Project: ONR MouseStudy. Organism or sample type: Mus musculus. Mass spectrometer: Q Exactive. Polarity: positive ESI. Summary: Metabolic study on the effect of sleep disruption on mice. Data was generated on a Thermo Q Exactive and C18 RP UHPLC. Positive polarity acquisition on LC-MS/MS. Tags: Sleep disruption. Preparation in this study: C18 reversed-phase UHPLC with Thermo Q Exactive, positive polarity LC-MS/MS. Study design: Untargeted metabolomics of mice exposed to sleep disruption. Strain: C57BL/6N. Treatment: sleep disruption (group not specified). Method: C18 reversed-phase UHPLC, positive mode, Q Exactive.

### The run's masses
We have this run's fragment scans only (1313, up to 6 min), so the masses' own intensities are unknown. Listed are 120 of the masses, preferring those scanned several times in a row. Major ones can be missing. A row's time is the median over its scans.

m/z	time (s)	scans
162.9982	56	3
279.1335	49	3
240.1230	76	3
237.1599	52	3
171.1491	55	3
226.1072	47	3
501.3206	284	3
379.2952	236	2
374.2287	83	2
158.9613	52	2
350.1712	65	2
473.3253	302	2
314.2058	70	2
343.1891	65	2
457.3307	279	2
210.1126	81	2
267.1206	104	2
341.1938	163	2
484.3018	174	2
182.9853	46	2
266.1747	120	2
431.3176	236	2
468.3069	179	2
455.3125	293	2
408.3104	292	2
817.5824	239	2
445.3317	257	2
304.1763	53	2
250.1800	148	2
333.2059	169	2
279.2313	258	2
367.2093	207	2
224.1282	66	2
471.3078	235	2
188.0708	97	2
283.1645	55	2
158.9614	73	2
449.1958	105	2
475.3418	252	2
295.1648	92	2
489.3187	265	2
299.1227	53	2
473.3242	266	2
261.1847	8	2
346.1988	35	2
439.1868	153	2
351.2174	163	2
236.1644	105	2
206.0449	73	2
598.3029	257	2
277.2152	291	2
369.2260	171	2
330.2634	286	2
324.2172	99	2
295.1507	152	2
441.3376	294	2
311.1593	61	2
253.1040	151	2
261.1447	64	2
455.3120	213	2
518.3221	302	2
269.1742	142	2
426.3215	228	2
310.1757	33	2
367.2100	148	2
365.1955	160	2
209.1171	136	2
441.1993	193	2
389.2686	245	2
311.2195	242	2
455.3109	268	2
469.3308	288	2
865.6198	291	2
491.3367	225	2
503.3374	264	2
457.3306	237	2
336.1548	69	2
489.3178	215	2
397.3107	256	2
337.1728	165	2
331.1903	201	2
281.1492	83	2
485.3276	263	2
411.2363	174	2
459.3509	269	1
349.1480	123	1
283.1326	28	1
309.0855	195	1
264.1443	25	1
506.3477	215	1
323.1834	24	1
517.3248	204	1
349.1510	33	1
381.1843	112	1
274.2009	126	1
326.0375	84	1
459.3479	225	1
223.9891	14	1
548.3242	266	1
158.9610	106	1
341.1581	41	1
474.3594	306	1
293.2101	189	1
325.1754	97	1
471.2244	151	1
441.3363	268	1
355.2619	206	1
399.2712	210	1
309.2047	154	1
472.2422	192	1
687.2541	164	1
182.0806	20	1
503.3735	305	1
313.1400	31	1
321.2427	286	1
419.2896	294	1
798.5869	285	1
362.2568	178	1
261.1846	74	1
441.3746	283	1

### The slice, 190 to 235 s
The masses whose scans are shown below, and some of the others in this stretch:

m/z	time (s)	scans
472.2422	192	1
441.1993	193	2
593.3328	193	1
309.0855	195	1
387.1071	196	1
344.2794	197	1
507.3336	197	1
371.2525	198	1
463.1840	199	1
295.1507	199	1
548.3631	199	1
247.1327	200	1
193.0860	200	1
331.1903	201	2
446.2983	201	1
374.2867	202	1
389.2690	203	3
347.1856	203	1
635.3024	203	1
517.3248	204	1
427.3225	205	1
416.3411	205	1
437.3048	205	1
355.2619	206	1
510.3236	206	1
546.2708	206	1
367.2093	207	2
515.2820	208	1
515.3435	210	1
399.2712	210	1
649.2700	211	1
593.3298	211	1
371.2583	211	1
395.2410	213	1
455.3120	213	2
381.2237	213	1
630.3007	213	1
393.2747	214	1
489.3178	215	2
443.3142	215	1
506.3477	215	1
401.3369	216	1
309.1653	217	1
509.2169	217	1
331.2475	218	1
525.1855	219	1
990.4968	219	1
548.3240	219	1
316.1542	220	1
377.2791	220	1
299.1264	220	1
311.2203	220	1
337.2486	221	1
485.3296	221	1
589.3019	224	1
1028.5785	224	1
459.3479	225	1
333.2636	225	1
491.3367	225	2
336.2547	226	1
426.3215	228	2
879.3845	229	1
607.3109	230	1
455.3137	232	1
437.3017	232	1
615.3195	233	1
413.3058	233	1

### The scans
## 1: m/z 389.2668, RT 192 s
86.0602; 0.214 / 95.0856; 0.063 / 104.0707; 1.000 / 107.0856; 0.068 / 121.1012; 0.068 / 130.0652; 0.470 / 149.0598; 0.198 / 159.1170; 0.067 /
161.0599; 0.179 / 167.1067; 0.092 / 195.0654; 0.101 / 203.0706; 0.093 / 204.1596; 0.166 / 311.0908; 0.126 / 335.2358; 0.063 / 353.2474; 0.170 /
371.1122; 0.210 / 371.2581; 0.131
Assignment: Ion C24H37O4+, likely [M+H]+ of C24H36O4; structure open. Much of the strong signal is not assigned to this ion.

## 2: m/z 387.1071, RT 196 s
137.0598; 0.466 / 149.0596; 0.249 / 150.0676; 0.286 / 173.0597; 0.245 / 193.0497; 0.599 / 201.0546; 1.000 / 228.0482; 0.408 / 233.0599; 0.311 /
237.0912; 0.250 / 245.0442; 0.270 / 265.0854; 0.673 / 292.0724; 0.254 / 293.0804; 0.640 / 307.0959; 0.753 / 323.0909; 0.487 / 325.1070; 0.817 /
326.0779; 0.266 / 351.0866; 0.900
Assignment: Ion formula C20H19O8+; adduct and structure open. Estimated probability 1.00.
Peak assignments:
m/z 137.0598 C8H9O2+
m/z 149.0596 C9H9O2+
m/z 150.0676 C9H10O2+•
m/z 173.0597 C11H9O2+
m/z 193.0497 C10H9O4+
m/z 201.0546 C12H9O3+
m/z 233.0599 C16H9O2+
m/z 237.0912 C16H13O2+
m/z 245.0442 C13H9O5+
m/z 265.0854 C17H13O3+
m/z 292.0724 C18H12O4+•
m/z 293.0804 C18H13O4+
m/z 307.0959 C19H15O4+
m/z 323.0909 C19H15O5+
m/z 325.1070 C19H17O5+
m/z 326.0779 C18H14O6+•
m/z 351.0866 C20H15O6+

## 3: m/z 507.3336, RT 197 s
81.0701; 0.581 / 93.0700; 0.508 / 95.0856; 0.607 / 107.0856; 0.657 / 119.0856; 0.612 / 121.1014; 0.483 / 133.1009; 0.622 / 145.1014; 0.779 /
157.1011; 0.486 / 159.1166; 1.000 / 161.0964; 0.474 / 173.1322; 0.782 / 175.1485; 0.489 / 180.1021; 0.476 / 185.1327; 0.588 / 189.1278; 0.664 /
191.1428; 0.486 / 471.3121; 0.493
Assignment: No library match. No formula scored well. Mass differences fit 2 H2O to 471.3121. Low-mass fragments fit 173.1322 C13H17+, 159.1166 C12H15+, 157.1011 C12H13+, 145.1014 C11H13+, 119.0856 C9H11+, 107.0856 C8H11+, 95.0856 C7H11+, 93.0700 C7H9+, 81.0701 C6H9+.

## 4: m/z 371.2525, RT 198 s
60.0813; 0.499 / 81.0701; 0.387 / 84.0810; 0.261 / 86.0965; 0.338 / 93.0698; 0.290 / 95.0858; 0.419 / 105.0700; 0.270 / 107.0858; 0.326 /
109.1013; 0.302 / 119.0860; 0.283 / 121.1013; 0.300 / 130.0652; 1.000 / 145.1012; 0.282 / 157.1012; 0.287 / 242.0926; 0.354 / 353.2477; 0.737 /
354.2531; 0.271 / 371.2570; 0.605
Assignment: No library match. No formula scored well. Low-mass fragments fit 157.1012 C12H13+, 145.1012 C11H13+, 130.0652 C9H8N+, 119.0860 C9H11+, 109.1013 C8H13+, 107.0858 C8H11+, 105.0700 C8H9+, 95.0858 C7H11+, 93.0698 C7H9+, 86.0965 C5H12N+, 84.0810 C5H10N+, 81.0701 C6H9+, 60.0813 C3H10N+. Commonly read as 130.0652 (indole methylene), 86.0965 (leucine or isoleucine immonium), 84.0810 (lysine or pipecolate immonium), though other structures fit.

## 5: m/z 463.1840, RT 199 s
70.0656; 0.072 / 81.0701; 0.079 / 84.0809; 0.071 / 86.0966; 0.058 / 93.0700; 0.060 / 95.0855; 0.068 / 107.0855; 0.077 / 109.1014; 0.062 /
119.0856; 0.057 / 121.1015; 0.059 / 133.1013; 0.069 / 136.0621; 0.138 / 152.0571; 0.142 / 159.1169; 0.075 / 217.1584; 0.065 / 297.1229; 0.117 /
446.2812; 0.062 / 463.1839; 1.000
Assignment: [M+Na]+ of C24H28N2O6; a weak lead is Diferuloyl putrescine, COc1cc(C=CC(=O)NCCCCNC(=O)C=Cc2ccc(O)c(OC)c2)ccc1O or something close to it. A better scan would help confirm this. Estimated probability 0.63.
Structure candidates for C24H28N2O6 [M+Na]+, most likely first:
Diferuloyl putrescine, COc1cc(C=CC(=O)NCCCCNC(=O)C=Cc2ccc(O)c(OC)c2)ccc1O (41%)
COc1ccc(C=CC(=O)NCCCCNC(=O)C=Cc2ccc(OC)c(O)c2)cc1O (3%)
something else (56%)
Peak assignments:
m/z 70.0656 C4H8N+
m/z 81.0701 C6H9+
m/z 84.0809 C5H10N+
m/z 86.0966 C5H12N+
m/z 93.0700 C7H9+
m/z 95.0855 C7H11+
m/z 107.0855 C8H11+
m/z 109.1014 C8H13+
m/z 119.0856 C9H11+
m/z 152.0571 C7H8N2O2+•
m/z 159.1169 C12H15+
m/z 217.1584 C15H21O+
m/z 297.1229 C17H17N2O3+
m/z 463.1839 C24H28N2NaO6+ (precursor)

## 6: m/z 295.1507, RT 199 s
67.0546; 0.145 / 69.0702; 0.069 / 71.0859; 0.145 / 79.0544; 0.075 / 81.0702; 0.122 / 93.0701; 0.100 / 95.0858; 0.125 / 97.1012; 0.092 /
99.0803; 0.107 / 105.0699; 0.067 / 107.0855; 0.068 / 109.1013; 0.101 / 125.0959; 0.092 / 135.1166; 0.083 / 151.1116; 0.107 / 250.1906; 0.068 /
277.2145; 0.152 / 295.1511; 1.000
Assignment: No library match. No formula scored well. Low-mass fragments fit 135.1166 C10H15+, 109.1013 C8H13+, 107.0855 C8H11+, 105.0699 C8H9+, 97.1012 C7H13+, 95.0858 C7H11+, 93.0701 C7H9+, 81.0702 C6H9+, 79.0544 C6H7+, 71.0859 C5H11+, 69.0702 C5H9+, 67.0546 C5H7+.

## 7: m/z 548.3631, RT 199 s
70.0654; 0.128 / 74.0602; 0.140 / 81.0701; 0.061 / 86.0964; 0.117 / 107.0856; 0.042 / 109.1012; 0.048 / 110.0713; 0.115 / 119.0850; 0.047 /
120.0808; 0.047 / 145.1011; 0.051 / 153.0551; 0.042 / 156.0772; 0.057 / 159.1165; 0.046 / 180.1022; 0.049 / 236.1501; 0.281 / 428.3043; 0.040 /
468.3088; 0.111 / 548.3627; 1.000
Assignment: Ion formula probably C24H54NO12+. This spectrum alone may not be enough to confirm it. Estimated probability 0.58.
Peak assignments:
m/z 81.0701 C6H9+
m/z 107.0856 C8H11+
m/z 109.1012 C8H13+
m/z 119.0850 C9H11+
m/z 145.1011 C11H13+
m/z 153.0551 C8H9O3+
m/z 159.1165 C12H15+
m/z 180.1022 C10H14NO2+
m/z 236.1501 C10H22NO5+
m/z 548.3627 C24H54NO12+ (precursor)

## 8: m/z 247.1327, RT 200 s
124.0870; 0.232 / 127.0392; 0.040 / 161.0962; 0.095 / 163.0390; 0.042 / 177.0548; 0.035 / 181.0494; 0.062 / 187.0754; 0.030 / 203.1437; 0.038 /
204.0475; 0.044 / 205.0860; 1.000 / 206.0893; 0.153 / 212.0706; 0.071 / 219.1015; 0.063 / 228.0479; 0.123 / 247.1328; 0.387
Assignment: Ion formula C15H19O3+; adduct and structure open. Estimated probability 1.00.
Peak assignments:
m/z 127.0392 C6H7O3+
m/z 161.0962 C11H13O+
m/z 163.0390 C9H7O3+
m/z 205.0860 C12H13O3+
m/z 219.1015 C13H15O3+
m/z 247.1328 C15H19O3+ (precursor)

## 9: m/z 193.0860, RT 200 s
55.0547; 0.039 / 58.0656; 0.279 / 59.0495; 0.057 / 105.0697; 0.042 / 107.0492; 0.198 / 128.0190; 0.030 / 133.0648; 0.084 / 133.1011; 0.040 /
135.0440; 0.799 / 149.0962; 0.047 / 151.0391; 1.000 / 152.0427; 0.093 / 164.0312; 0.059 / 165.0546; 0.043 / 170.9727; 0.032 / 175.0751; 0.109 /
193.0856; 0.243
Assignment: Ion formula C11H13O3+; adduct and structure open. Estimated probability 1.00.
Peak assignments:
m/z 59.0495 C3H7O+
m/z 105.0697 C8H9+
m/z 107.0492 C7H7O+
m/z 133.0648 C9H9O+
m/z 135.0440 C8H7O2+
m/z 149.0962 C10H13O+
m/z 151.0391 C8H7O3+
m/z 165.0546 C9H9O3+
m/z 175.0751 C11H11O2+
m/z 193.0856 C11H13O3+ (precursor)

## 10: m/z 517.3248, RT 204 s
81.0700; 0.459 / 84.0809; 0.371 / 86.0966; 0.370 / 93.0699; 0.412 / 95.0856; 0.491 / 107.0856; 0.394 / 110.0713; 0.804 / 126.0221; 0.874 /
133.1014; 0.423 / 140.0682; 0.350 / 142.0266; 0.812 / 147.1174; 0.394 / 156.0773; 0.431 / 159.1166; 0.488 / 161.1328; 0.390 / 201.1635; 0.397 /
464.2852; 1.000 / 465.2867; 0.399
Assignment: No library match. No formula scored well. Low-mass fragments fit 161.1328 C12H17+, 159.1166 C12H15+, 147.1174 C11H15+, 107.0856 C8H11+, 95.0856 C7H11+, 93.0699 C7H9+, 86.0966 C5H12N+, 84.0809 C5H10N+, 81.0700 C6H9+. Commonly read as 86.0966 (leucine or isoleucine immonium), 84.0809 (lysine or pipecolate immonium), though other structures fit.

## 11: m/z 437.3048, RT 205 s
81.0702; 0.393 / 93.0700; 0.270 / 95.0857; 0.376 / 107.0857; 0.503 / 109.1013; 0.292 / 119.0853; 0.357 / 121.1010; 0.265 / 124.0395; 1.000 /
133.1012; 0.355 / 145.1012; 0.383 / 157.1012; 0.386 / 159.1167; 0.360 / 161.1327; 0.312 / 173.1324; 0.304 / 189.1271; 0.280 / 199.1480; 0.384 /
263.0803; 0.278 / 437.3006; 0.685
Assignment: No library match. No formula scored well. Low-mass fragments fit 173.1324 C13H17+, 161.1327 C12H17+, 159.1167 C12H15+, 157.1012 C12H13+, 145.1012 C11H13+, 124.0395 C6H6NO2+, 119.0853 C9H11+, 109.1013 C8H13+, 107.0857 C8H11+, 95.0857 C7H11+, 93.0700 C7H9+, 81.0702 C6H9+.

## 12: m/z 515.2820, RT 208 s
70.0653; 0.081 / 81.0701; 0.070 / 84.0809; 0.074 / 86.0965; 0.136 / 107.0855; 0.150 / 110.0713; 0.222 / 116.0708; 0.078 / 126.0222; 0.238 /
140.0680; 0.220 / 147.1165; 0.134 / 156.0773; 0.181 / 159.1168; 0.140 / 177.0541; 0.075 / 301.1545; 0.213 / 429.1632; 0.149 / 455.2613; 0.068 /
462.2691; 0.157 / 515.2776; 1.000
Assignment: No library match. No formula scored well. Mass differences fit C2H4O2 to 455.2613. Low-mass fragments fit 159.1168 C12H15+, 147.1165 C11H15+, 116.0708 C5H10NO2+, 107.0855 C8H11+, 86.0965 C5H12N+, 84.0809 C5H10N+, 81.0701 C6H9+, 70.0653 C4H8N+. Commonly read as 86.0965 (leucine or isoleucine immonium), 84.0809 (lysine or pipecolate immonium), 70.0653 (proline immonium), though other structures fit.

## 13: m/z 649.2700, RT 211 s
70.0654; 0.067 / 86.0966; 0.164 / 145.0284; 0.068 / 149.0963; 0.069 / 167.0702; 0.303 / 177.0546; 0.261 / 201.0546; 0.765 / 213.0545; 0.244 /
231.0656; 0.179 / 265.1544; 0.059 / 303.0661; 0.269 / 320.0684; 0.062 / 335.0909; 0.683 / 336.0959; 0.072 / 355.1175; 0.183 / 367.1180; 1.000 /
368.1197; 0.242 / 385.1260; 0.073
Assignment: Ion C35H41N2O10+, likely [M+H]+ of C35H40N2O10; structure open. Estimated probability 0.84.
Structure candidates for C35H40N2O10 [M+H]+, most likely first:
COc1cc(C=CC(=O)NCCCCNC(=O)C=Cc2cc(OC)c3c(c2)C(CO)C(c2cc(OC)c(O)c(OC)c2)O3)ccc1O (in silico) (10%)
something else (90%)
Peak assignments:
m/z 70.0654 C4H8N+
m/z 86.0966 C5H12N+
m/z 145.0284 C9H5O2+
m/z 149.0963 C10H13O+
m/z 167.0702 C9H11O3+
m/z 177.0546 C10H9O3+
m/z 201.0546 C12H9O3+
m/z 213.0545 C13H9O3+
m/z 231.0656 C13H11O4+
m/z 265.1544 C14H21N2O3+
m/z 303.0661 C19H11O4+
m/z 335.0909 C20H15O5+
m/z 355.1175 C20H19O6+
m/z 367.1180 C21H19O6+

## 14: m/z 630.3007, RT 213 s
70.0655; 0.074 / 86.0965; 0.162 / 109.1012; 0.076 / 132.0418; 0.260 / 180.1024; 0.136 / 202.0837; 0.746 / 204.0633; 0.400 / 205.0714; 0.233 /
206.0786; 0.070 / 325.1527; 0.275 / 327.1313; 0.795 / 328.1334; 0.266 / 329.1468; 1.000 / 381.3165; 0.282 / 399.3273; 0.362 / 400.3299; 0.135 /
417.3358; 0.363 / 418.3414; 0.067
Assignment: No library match. Ranked ion formulas (unconfirmed): C28H50NNaO11P+, score 0.39. Low-mass fragments fit 109.1012 C8H13+, 86.0965 C5H12N+, 70.0655 C4H8N+. Commonly read as 86.0965 (leucine or isoleucine immonium), though other structures fit.

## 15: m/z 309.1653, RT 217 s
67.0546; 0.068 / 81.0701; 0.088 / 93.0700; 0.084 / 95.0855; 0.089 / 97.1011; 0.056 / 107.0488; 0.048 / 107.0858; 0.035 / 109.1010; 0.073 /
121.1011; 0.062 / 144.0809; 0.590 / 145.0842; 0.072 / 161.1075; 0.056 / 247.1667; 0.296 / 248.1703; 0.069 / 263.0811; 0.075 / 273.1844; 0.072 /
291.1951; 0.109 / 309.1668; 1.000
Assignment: Ion formula probably C15H26NaO5+. A better scan would help confirm this.

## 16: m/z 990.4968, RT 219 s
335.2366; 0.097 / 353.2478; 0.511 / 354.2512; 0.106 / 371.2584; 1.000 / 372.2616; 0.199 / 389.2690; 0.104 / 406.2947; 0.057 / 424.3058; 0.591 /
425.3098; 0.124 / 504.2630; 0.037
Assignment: Ion formula C48H80NO16S2+; adduct and structure open. Estimated probability 0.94. Likely class: Steroids and steroid derivatives. Another ion of the same compound would help confirm this.
Peak assignments:
m/z 335.2366 C24H31O+
m/z 353.2478 C24H33O2+
m/z 371.2584 C24H35O3+
m/z 389.2690 C24H37O4+
m/z 406.2947 C24H40NO4+

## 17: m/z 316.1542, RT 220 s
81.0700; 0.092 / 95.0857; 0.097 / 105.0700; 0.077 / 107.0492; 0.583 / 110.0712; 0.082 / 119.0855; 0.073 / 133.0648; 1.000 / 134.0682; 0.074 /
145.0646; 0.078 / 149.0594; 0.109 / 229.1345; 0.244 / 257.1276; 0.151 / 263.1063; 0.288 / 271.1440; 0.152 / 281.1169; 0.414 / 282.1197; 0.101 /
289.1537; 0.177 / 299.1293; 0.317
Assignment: Formula C18H18O4, ion [M+NH4]+. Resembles Enterolactone (C1(Cc2cccc(O)c2)C(=O)OCC1Cc1cccc(O)c1) but not peak for peak; possibly an isomer. (Lignans, neolignans and related compounds > Furanoid lignans).
Peak assignments:
m/z 105.0700 C8H9+
m/z 107.0492 C7H7O+
m/z 133.0648 C9H9O+
m/z 145.0646 C10H9O+
m/z 149.0594 C9H9O2+
m/z 263.1063 C18H15O2+
m/z 281.1169 C18H17O3+
m/z 299.1293 C18H19O4+

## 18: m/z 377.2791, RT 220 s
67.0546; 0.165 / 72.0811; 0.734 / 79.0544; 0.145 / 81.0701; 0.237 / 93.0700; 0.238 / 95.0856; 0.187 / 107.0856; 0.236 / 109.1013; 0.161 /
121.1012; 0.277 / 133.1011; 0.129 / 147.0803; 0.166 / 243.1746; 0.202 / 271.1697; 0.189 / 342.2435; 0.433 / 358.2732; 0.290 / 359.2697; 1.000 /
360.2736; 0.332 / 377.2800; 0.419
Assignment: Ion C22H37N2O3+, likely [M+H]+ of C22H36N2O3; structure open. Estimated probability 0.93.
Peak assignments:
m/z 67.0546 C5H7+
m/z 72.0811 C4H10N+
m/z 79.0544 C6H7+
m/z 81.0701 C6H9+
m/z 93.0700 C7H9+
m/z 95.0856 C7H11+
m/z 107.0856 C8H11+
m/z 109.1013 C8H13+
m/z 147.0803 C10H11O+
m/z 243.1746 C17H23O+
m/z 342.2435 C22H32NO2+
m/z 359.2697 C22H35N2O2+
m/z 377.2800 C22H37N2O3+ (precursor)

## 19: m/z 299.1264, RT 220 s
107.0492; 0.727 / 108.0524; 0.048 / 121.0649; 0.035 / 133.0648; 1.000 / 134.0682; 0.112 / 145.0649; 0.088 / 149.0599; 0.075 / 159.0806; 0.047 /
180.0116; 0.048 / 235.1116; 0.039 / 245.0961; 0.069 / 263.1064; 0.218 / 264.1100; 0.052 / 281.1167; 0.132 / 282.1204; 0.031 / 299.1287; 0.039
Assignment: Elutes with scan 17, and together they fit one molecule, C18H18O4, as [M+NH4]+ there and [M+H]+ here. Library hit: Enterolactone; C18H18O4; [M+H]+; O=C1OCC(Cc2cccc(O)c2)C1Cc1cccc(O)c1. A positional isomer or stereoisomer could give the same spectrum. Class: Lignans, neolignans and related compounds > Furanoid lignans.
Peak assignments:
m/z 107.0492 C7H7O+ (*Cc1cccc(O)c1)
m/z 121.0649 C8H9O+
m/z 133.0648 C9H9O+
m/z 145.0649 C10H9O+
m/z 149.0599 C9H9O2+
m/z 159.0806 C11H11O+
m/z 235.1116 C17H15O+
m/z 245.0961 C18H13O+
m/z 263.1064 C18H15O2+
m/z 281.1167 C18H17O3+
m/z 299.1287 C18H19O4+ (precursor)

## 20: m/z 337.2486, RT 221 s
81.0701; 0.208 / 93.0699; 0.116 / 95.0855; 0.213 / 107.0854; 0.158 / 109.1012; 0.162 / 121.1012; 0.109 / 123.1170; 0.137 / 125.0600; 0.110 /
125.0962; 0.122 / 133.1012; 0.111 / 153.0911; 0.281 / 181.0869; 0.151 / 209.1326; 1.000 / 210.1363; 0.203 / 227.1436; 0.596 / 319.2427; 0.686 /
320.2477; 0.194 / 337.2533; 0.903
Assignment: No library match. No formula scored well. Low-mass fragments fit 125.0600 C7H9O2+, 123.1170 C9H15+, 109.1012 C8H13+, 107.0854 C8H11+, 95.0855 C7H11+, 93.0699 C7H9+, 81.0701 C6H9+.

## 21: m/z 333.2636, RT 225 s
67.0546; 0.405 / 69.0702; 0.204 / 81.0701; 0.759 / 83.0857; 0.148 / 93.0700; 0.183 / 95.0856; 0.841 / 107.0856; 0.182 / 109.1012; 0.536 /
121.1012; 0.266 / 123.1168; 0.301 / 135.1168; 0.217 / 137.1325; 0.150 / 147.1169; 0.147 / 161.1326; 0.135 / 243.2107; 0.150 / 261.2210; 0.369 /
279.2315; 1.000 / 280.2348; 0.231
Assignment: Ion C18H37O5+, likely [M+H]+ of C18H36O5; structure open. Estimated probability 0.97. Likely class: Fatty Acyls.
Structure candidates for C18H36O5 [M+H]+, most likely first:
CCCCCC(O)C(O)CC(O)CCCCCCCCC(=O)O (in silico) (5%)
9,10,13-trihydroxystearic acid, CCCCCC(O)CCC(O)C(O)CCCCCCCC(=O)O (4%)
9,12,13-trihydroxyoctadecanoic acid, CCCCCC(O)C(O)CCC(O)CCCCCCCC(=O)O (in silico) (3%)
something else (88%)
Peak assignments:
m/z 67.0546 C5H7+
m/z 69.0702 C5H9+
m/z 81.0701 C6H9+
m/z 83.0857 C6H11+
m/z 93.0700 C7H9+
m/z 95.0856 C7H11+
m/z 107.0856 C8H11+
m/z 109.1012 C8H13+
m/z 123.1168 C9H15+
m/z 135.1168 C10H15+
m/z 137.1325 C10H17+
m/z 147.1169 C11H15+
m/z 161.1326 C12H17+
m/z 243.2107 C18H27+
m/z 261.2210 C18H29O+
m/z 279.2315 C18H31O2+

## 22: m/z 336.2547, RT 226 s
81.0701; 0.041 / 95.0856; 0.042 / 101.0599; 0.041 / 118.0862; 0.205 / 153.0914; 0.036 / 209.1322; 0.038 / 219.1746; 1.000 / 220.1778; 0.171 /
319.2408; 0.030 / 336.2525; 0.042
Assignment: Ion formula C20H34NO3+; adduct and structure open. Estimated probability 0.99.
Peak assignments:
m/z 81.0701 C6H9+
m/z 95.0856 C7H11+
m/z 101.0599 C5H9O2+
m/z 118.0862 C5H12NO2+
m/z 219.1746 C15H23O+
m/z 336.2525 C20H34NO3+ (precursor)

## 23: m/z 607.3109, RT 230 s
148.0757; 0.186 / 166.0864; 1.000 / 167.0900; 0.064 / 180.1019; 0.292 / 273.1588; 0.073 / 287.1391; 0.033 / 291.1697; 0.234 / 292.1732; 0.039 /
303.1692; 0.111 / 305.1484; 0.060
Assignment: Ion formula C33H43N4O7+; adduct and structure open. Estimated probability 0.97. Likely class: Tetrapyrroles and derivatives.
Peak assignments:
m/z 148.0757 C9H10NO+
m/z 166.0864 C9H12NO2+
m/z 180.1019 C10H14NO2+
m/z 273.1588 C16H21N2O2+
m/z 291.1697 C16H23N2O3+
m/z 303.1692 C17H23N2O3+
m/z 305.1484 C16H21N2O4+

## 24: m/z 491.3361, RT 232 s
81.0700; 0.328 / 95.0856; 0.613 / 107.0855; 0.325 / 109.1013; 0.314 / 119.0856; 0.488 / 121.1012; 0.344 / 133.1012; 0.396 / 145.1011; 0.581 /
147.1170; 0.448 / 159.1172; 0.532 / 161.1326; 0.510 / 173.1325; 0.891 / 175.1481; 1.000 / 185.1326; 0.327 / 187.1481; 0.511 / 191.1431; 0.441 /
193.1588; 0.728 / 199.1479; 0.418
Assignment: Ion formula C29H47O6+; adduct and structure open. Another ion of the same compound would help confirm this. Estimated probability 0.97.
Peak assignments:
m/z 81.0700 C6H9+
m/z 95.0856 C7H11+
m/z 107.0855 C8H11+
m/z 109.1013 C8H13+
m/z 119.0856 C9H11+
m/z 145.1011 C11H13+
m/z 147.1170 C11H15+
m/z 159.1172 C12H15+
m/z 161.1326 C12H17+
m/z 173.1325 C13H17+
m/z 175.1481 C13H19+
m/z 185.1326 C14H17+
m/z 187.1481 C14H19+
m/z 191.1431 C13H19O+
m/z 193.1588 C13H21O+
m/z 199.1479 C15H19+

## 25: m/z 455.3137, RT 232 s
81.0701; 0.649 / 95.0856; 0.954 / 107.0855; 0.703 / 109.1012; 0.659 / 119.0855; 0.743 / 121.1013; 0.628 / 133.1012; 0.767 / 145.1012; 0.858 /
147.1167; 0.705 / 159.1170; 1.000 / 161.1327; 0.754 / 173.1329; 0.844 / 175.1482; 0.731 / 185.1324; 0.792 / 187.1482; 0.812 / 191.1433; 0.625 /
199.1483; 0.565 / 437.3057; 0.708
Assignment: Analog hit: Asiatic Acid | CC1CCC2(C(=O)O)CCC3(C)C(=CCC4C5(C)CC(O)C(O)C(C)(CO)C5CCC43C)C2C1C | [M+H-H2O]+ | delta -16.0313 | -CH4. Ion formula C29H43O4+. Treat the relationship as a lead only.
Peak assignments:
m/z 81.0701 C6H9+
m/z 95.0856 C7H11+
m/z 107.0855 C8H11+
m/z 109.1012 C8H13+
m/z 119.0855 C9H11+
m/z 145.1012 C11H13+
m/z 147.1167 C11H15+
m/z 159.1170 C12H15+
m/z 161.1327 C12H17+
m/z 173.1329 C13H17+
m/z 175.1482 C13H19+
m/z 185.1324 C14H17+
m/z 187.1482 C14H19+
m/z 191.1433 C13H19O+
m/z 199.1483 C15H19+
m/z 437.3057 C29H41O3+

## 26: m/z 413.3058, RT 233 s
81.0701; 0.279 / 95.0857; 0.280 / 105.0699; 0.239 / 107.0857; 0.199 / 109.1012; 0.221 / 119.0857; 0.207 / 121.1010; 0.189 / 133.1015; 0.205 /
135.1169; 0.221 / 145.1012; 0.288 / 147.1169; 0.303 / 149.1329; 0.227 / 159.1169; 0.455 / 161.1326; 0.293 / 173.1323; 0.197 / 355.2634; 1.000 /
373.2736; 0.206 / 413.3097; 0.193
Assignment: Ion formula C27H41O3+; adduct and structure open. Estimated probability 1.00. Likely class: Steroids and steroid derivatives.
Peak assignments:
m/z 81.0701 C6H9+
m/z 95.0857 C7H11+
m/z 105.0699 C8H9+
m/z 107.0857 C8H11+
m/z 109.1012 C8H13+
m/z 119.0857 C9H11+
m/z 135.1169 C10H15+
m/z 145.1012 C11H13+
m/z 147.1169 C11H15+
m/z 149.1329 C11H17+
m/z 159.1169 C12H15+
m/z 161.1326 C12H17+
m/z 173.1323 C13H17+
m/z 355.2634 C24H35O2+
m/z 373.2736 C24H37O3+
m/z 413.3097 C27H41O3+ (precursor)

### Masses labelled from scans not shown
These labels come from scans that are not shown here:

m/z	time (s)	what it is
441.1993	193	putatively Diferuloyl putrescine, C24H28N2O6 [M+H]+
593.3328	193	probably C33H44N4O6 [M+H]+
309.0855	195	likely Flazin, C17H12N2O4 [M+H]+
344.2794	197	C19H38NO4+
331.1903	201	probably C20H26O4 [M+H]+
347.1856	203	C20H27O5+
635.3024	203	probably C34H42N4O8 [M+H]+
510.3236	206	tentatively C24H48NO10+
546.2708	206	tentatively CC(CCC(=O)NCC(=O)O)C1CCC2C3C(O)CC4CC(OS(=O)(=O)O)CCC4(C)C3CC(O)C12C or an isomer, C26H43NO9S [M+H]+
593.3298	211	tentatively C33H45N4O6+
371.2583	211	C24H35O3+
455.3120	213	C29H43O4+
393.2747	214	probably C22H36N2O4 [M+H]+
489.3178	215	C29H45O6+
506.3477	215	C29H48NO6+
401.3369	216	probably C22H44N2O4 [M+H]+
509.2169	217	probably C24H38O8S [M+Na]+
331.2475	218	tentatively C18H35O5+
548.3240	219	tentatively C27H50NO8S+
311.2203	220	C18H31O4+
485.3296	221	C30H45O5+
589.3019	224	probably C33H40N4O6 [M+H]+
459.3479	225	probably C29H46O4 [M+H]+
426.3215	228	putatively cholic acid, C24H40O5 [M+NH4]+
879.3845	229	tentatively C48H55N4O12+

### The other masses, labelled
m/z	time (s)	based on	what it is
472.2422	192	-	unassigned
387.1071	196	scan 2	C20H19O8+
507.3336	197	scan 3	unassigned
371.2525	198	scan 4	unassigned
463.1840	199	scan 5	tentatively Diferuloyl putrescine or an isomer, C24H28N2O6 [M+Na]+
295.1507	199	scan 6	unassigned
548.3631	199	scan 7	tentatively C24H54NO12+
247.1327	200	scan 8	C15H19O3+
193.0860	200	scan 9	C11H13O3+
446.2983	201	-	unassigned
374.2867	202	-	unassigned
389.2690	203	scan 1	probably C24H36O4 [M+H]+ (the spectrum may be mixed)
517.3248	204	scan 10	unassigned
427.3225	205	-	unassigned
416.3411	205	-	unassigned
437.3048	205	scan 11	unassigned
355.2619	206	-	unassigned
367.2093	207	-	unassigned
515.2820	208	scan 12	unassigned
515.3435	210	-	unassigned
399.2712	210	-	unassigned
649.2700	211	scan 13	probably C35H40N2O10 [M+H]+
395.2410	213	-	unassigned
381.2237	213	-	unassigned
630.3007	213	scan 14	unassigned
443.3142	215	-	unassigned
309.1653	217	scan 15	tentatively C15H26NaO5+
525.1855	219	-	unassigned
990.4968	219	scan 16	probably C48H80NO16S2+
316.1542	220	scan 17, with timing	probably [M+NH4]+ of the molecule that gives 299.1264 (putatively Enterolactone)
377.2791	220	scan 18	probably C22H36N2O3 [M+H]+
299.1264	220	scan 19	putatively Enterolactone, C18H18O4 [M+H]+
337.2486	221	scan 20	unassigned
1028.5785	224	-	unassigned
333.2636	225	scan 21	probably C18H36O5 [M+H]+
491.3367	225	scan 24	probably C29H47O6+
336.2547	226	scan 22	C20H34NO3+
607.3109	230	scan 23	C33H43N4O7+
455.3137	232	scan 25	C29H43O4+
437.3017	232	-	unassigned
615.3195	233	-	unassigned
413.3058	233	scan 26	C27H41O3+

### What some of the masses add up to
- At 220 s, 2 masses probably come from one molecule, putatively Enterolactone (C18H18O4): 299.1264 [M+H]+ and 316.1542 [M+NH4]+.